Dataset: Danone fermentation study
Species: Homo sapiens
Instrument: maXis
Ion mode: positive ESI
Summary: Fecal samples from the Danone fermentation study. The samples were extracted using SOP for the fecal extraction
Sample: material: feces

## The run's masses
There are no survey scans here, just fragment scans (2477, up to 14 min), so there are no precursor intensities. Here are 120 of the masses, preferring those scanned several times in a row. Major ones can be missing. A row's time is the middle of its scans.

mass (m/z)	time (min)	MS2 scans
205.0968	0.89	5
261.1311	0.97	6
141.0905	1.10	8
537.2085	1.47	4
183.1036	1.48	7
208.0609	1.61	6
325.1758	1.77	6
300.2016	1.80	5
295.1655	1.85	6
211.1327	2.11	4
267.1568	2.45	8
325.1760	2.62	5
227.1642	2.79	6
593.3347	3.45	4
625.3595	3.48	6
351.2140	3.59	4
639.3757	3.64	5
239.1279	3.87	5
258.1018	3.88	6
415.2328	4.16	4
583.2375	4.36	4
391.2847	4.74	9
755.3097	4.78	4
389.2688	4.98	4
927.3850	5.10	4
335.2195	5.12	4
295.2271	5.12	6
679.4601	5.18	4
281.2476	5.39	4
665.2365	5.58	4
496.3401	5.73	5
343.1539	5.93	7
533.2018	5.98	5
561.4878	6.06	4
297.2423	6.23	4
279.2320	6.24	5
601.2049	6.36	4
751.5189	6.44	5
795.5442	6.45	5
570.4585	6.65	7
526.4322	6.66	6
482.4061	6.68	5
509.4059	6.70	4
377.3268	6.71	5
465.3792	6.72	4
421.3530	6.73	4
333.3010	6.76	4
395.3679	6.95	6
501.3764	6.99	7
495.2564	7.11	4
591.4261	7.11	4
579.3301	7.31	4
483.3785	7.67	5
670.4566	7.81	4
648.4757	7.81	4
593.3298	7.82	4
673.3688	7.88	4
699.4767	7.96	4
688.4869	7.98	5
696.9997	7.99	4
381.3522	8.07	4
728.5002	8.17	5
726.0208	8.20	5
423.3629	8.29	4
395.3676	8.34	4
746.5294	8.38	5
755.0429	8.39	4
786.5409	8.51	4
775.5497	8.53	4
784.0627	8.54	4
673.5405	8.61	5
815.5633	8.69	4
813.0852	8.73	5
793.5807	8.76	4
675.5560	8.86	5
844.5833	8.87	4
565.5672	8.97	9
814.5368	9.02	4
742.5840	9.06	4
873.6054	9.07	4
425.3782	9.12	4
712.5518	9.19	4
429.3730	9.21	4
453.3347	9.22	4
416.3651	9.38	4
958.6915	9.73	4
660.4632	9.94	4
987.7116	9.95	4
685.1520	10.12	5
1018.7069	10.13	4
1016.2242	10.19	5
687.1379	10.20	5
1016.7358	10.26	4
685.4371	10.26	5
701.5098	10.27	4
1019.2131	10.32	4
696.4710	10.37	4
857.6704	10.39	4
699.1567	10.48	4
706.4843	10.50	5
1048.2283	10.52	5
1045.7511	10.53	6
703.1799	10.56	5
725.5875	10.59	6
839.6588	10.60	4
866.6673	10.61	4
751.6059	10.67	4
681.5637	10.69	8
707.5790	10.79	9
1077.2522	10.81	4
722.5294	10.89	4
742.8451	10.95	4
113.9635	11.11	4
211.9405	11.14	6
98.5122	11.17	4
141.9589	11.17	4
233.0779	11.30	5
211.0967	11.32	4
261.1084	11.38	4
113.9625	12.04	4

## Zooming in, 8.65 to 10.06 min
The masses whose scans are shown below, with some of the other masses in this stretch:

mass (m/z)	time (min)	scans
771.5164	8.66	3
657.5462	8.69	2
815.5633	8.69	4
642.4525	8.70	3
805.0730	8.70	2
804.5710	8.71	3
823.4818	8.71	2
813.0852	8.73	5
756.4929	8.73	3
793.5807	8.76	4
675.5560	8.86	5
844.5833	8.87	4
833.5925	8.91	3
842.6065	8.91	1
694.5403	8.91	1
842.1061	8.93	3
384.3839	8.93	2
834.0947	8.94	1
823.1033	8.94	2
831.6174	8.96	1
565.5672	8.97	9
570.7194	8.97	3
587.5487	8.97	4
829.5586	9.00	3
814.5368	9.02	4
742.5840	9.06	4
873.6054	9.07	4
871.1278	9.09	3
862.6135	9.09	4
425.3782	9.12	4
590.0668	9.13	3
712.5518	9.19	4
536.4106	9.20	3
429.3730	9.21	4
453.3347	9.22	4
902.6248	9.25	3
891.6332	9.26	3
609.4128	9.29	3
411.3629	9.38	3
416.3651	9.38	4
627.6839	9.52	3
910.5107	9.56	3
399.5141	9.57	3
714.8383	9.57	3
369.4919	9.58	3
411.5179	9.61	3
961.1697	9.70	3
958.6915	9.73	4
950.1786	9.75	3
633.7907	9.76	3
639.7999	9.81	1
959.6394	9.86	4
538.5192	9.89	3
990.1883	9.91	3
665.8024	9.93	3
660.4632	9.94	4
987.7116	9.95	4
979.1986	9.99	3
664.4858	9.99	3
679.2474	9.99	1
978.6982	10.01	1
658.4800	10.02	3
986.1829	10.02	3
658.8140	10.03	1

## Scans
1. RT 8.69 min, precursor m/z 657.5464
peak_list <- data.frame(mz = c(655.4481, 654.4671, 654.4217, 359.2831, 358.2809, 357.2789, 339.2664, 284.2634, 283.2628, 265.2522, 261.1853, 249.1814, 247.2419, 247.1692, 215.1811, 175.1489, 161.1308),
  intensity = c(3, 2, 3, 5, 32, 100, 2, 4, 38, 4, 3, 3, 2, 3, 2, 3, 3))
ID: Likely formula C42H72O5 ([M+H]+, ion C42H73O5+). Class: Steroids and steroid derivatives.
Peaks: 283.2628: C18H35O2+; 357.2789: C24H37O2+

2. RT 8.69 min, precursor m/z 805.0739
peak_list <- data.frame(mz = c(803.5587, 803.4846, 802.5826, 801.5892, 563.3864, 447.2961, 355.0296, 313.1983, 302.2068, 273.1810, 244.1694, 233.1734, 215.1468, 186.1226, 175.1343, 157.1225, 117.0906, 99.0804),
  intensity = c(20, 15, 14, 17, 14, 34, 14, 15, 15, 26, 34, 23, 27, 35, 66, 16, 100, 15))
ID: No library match. No formula scored well. Low-mass fragments fit 157.1225 C9H17O2+, 117.0906 C6H13O2+, 99.0804 C6H11O+.

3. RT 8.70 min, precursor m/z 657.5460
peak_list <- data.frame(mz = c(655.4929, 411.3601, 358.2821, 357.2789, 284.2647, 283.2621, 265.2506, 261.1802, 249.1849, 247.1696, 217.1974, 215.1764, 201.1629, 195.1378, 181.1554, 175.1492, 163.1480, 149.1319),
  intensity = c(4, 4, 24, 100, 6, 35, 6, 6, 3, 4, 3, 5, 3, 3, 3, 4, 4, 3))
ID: Likely formula C42H72O5 ([M+H]+, ion C42H73O5+). Class: Steroids and steroid derivatives.
Peaks: 283.2621: C18H35O2+; 357.2789: C24H37O2+

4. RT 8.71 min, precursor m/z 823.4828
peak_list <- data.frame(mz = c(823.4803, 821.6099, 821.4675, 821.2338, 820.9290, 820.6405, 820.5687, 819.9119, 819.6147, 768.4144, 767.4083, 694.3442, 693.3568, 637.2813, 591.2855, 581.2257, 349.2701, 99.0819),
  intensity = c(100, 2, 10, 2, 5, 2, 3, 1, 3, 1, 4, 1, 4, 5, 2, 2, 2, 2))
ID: The ion is C42H72NaO14+. This scan alone may not settle the call.

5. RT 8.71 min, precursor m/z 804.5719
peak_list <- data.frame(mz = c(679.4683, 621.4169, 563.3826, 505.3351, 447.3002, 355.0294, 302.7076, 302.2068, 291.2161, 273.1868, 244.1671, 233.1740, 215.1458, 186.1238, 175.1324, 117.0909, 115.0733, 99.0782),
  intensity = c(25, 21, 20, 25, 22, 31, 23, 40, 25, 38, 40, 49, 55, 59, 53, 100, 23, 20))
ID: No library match. No formula scored well. Low-mass fragments fit 117.0909 C6H13O2+.

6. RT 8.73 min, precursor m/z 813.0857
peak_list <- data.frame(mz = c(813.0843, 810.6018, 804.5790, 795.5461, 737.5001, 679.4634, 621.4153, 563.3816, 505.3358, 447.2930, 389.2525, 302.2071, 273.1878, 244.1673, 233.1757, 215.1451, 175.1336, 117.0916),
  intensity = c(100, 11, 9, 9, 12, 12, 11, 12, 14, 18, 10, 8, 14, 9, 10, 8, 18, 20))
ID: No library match. No formula scored well. Low-mass fragments fit 117.0916 C6H13O2+.

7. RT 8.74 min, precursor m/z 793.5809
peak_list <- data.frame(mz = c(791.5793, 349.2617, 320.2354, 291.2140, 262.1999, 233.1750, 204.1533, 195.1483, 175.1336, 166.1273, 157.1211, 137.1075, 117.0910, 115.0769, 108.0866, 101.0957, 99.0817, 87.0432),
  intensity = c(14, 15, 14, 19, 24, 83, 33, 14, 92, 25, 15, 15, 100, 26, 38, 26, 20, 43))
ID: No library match. No formula scored well. Low-mass fragments fit 137.1075 C8H13N2+, 117.0910 C6H13O2+, 101.0957 C6H13O+.

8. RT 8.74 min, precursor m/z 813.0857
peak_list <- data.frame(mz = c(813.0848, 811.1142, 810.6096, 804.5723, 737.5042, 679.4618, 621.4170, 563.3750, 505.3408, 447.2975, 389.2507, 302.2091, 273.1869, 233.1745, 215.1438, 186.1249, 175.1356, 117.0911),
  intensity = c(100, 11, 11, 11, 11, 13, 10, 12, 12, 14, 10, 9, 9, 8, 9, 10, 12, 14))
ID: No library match. No formula scored well. Low-mass fragments fit 117.0911 C6H13O2+.

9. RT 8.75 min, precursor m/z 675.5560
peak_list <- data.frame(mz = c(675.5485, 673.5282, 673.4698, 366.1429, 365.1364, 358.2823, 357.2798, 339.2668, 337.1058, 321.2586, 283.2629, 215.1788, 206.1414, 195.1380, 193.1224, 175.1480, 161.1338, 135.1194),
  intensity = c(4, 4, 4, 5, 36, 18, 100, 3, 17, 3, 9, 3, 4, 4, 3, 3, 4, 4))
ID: Tentative composition C42H75O6+.
Structure candidates for C42H74O6 [M+H]+, most likely first: CCCCCCC(O)CCCCCCCCCCC(=O)OC1CCC2(C)C(CCC3C2CC(O)C2(C)C(C(C)CCC(=O)O)CCC32)C1 (in silico): 7%; CCCCCCC(O)CCCCCCCCCCC(=O)OC1CCC2(C)C(C1)CC(O)C1C2CCC2(C)C(C(C)CCC(=O)O)CCC12 (in silico): 4%; something else: 89%
Peaks: 283.2629: C18H35O2+; 357.2798: C24H37O2+; 675.5485: C42H75O6+ precursor

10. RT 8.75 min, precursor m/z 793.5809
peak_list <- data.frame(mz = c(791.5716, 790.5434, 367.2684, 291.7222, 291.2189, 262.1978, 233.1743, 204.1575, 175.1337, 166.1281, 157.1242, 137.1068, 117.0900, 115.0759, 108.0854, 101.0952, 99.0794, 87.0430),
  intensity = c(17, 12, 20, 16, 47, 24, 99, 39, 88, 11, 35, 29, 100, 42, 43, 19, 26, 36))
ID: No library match. No formula scored well. Low-mass fragments fit 137.1068 C8H13N2+, 115.0759 C6H11O2+.

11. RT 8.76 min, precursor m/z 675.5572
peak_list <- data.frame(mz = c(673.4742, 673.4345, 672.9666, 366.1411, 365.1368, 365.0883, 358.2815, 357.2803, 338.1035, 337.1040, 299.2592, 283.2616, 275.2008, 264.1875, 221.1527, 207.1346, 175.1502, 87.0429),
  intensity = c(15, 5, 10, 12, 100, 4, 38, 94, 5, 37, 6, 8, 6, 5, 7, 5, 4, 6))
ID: Likely formula C42H74O6 ([M+H]+, ion C42H75O6+).

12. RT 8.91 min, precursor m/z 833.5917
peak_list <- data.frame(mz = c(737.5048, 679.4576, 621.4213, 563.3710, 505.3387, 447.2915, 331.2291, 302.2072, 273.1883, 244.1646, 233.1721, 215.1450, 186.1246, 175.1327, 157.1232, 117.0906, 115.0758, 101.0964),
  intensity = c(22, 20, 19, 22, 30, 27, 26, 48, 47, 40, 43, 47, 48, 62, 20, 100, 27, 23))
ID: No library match. No formula scored well. Low-mass fragments fit 117.0906 C6H13O2+, 115.0758 C6H11O2+, 101.0964 C6H13O+.

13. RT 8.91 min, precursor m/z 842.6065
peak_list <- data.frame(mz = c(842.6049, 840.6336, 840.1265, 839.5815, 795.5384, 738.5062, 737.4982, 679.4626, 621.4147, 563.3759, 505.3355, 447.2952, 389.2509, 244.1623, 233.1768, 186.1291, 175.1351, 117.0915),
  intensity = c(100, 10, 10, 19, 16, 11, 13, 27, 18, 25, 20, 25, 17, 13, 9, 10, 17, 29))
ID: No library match. No formula scored well. Low-mass fragments fit 117.0915 C6H13O2+.

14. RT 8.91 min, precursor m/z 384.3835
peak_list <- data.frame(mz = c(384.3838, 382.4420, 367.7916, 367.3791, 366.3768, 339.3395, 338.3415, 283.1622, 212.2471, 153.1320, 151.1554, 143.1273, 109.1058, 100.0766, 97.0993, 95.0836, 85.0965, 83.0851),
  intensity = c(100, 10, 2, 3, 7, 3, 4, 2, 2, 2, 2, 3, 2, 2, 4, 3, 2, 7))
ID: The ion is C24H50NO2+.

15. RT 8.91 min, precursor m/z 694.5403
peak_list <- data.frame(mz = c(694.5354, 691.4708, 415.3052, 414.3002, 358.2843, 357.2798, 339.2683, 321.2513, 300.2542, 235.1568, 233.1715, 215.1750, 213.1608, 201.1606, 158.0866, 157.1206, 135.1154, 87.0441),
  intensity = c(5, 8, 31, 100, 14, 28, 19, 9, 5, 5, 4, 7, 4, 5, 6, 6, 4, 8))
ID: Tentative composition C44H72NO5+. Another ion of the same compound would help confirm this.
Peaks: 87.0441: C4H7O2+; 300.2542: C17H34NO3+; 339.2683: C24H35O+; 357.2798: C24H37O2+; 414.3002: C26H40NO3+

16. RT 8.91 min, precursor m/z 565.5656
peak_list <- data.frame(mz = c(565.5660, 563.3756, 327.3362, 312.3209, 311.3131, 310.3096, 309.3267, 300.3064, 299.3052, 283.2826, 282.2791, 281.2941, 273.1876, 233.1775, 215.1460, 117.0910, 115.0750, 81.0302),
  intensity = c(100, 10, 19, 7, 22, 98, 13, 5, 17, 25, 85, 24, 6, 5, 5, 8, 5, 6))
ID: Likely N-[2-(hexadecanoylamino)ethyl]octadecanamide, CCCCCCCCCCCCCCCCCC(=O)NCCNC(=O)CCCCCCCCCCCCCCC or a close isomer (C36H72N2O2, [M+H]+).
Peaks: 115.0750: C6H11O2+; 117.0910: C6H13O2+; 281.2941: C18H37N2+; 282.2791: C18H36NO+; 299.3052: C18H39N2O+; 309.3267: C20H41N2+; 310.3096: C20H40NO+; 327.3362: C20H43N2O+; 565.5660: C36H73N2O2+ precursor

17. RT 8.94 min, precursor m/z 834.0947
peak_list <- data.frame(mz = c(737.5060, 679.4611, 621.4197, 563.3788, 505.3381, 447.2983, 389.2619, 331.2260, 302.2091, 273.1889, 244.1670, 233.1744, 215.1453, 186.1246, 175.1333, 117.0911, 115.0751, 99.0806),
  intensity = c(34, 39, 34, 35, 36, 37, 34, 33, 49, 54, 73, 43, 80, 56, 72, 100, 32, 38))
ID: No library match. No formula scored well. Low-mass fragments fit 117.0911 C6H13O2+, 115.0751 C6H11O2+, 99.0806 C6H11O+.

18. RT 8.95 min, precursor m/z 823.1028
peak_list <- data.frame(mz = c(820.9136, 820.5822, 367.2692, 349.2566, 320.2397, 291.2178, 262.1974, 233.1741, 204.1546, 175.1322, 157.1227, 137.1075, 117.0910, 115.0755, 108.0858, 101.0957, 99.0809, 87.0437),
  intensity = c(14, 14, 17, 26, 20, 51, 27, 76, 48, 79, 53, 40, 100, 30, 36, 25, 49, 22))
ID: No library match. No formula scored well. Low-mass fragments fit 157.1227 C9H17O2+, 137.1075 C8H13N2+, 117.0910 C6H13O2+, 115.0755 C6H11O2+, 101.0957 C6H13O+, 99.0809 C6H11O+, 87.0437 C4H7O2+.

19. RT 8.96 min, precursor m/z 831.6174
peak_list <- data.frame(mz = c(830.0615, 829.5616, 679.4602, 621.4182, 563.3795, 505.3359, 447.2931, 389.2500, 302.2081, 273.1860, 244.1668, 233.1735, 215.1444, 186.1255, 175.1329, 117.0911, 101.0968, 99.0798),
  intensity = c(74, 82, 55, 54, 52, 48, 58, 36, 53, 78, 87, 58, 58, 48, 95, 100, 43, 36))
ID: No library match. No formula scored well. Low-mass fragments fit 117.0911 C6H13O2+.

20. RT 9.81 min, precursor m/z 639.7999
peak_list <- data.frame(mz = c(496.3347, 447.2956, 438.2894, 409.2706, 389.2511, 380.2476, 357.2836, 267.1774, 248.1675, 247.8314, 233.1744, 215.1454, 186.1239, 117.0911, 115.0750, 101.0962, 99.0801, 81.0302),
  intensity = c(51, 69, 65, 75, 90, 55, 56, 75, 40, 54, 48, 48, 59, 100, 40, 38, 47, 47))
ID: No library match. No formula scored well. Low-mass fragments fit 117.0911 C6H13O2+, 115.0750 C6H11O2+, 101.0962 C6H13O+, 99.0801 C6H11O+.

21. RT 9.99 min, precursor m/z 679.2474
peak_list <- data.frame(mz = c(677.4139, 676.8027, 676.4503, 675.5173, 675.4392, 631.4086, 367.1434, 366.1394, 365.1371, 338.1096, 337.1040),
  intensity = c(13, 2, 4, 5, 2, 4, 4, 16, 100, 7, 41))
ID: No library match. Ranked ion formulas (unconfirmed): C33H40N2NaO12+ 0.17.

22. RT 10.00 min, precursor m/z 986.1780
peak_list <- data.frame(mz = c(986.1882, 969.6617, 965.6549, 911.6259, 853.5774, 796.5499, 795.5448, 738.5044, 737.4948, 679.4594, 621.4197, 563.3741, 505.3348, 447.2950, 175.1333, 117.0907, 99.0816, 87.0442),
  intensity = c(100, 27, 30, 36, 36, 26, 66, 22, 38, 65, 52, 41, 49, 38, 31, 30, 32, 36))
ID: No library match. No formula scored well. Low-mass fragments fit 117.0907 C6H13O2+, 87.0442 C4H7O2+.

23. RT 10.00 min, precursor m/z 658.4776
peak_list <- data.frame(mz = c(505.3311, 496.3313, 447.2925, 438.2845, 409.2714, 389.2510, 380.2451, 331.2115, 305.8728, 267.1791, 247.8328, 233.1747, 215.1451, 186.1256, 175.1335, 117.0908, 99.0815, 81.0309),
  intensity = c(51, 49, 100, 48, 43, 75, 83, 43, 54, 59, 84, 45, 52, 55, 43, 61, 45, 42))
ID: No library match. No formula scored well. Low-mass fragments fit 117.0908 C6H13O2+.

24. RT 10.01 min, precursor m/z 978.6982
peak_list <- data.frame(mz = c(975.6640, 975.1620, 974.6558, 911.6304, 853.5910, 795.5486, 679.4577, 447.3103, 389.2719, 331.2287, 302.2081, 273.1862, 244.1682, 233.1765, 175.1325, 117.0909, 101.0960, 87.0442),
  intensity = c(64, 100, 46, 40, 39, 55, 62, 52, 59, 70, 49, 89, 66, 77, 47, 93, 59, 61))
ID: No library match. No formula scored well. Low-mass fragments fit 117.0909 C6H13O2+, 101.0960 C6H13O+, 87.0442 C4H7O2+.

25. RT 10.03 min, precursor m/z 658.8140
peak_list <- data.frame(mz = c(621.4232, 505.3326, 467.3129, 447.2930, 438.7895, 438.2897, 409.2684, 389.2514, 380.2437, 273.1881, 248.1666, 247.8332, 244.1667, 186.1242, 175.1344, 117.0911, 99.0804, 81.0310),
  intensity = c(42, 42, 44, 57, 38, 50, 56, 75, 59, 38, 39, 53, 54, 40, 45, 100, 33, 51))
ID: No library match. No formula scored well. Low-mass fragments fit 117.0911 C6H13O2+, 99.0804 C6H11O+.

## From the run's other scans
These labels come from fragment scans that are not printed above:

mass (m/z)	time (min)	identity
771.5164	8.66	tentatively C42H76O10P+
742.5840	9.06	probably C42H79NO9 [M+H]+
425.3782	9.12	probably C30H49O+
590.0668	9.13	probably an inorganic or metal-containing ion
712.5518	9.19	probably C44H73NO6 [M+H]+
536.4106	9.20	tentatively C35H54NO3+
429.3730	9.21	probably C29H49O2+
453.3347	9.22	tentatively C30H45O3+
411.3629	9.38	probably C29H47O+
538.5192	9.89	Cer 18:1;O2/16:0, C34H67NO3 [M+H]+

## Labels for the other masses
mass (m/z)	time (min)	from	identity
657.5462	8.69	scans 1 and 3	probably C42H72O5 [M+H]+
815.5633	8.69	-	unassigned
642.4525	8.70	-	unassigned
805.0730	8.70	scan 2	unassigned
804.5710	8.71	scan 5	unassigned
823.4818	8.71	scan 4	probably C42H72NaO14+
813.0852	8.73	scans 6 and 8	unassigned
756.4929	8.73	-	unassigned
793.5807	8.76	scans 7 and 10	unassigned
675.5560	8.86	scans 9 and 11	probably C42H74O6 [M+H]+
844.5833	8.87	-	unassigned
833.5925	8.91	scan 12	unassigned
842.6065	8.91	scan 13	unassigned
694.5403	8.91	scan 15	tentatively C44H72NO5+
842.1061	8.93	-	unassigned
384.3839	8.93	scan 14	probably C24H50NO2+
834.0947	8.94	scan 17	unassigned
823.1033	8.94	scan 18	unassigned
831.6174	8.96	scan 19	unassigned
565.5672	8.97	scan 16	likely N-[2-(hexadecanoylamino)ethyl]octadecanamide or an isomer, C36H72N2O2 [M+H]+, usually a lab contaminant
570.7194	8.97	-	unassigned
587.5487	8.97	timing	probably [M+Na]+ of the molecule that gives 565.5672 (likely N-[2-(hexadecanoylamino)ethyl]octadecanamide or an isomer), usually a lab contaminant
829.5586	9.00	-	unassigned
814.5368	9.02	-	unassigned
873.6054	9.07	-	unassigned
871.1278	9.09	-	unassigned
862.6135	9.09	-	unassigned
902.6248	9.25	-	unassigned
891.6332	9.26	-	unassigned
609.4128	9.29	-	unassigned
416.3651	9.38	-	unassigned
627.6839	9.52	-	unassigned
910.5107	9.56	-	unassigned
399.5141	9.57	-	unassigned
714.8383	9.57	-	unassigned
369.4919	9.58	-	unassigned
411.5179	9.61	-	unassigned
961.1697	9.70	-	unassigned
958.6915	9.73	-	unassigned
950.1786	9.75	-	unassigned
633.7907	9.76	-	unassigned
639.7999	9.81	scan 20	unassigned
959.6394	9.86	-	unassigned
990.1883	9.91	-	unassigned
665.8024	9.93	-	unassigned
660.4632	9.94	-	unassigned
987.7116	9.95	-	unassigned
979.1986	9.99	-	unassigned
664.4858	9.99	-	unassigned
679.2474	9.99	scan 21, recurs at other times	unassigned (perhaps background, or a peak's tail)
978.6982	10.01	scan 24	unassigned
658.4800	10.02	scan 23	unassigned
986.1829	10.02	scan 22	unassigned
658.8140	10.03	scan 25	unassigned

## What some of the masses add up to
- At 8.97 min, 2 masses probably come from one molecule, likely N-[2-(hexadecanoylamino)ethyl]octadecanamide or an isomer (C36H72N2O2), usually a lab contaminant: 565.5672 [M+H]+ and 587.5487 [M+Na]+.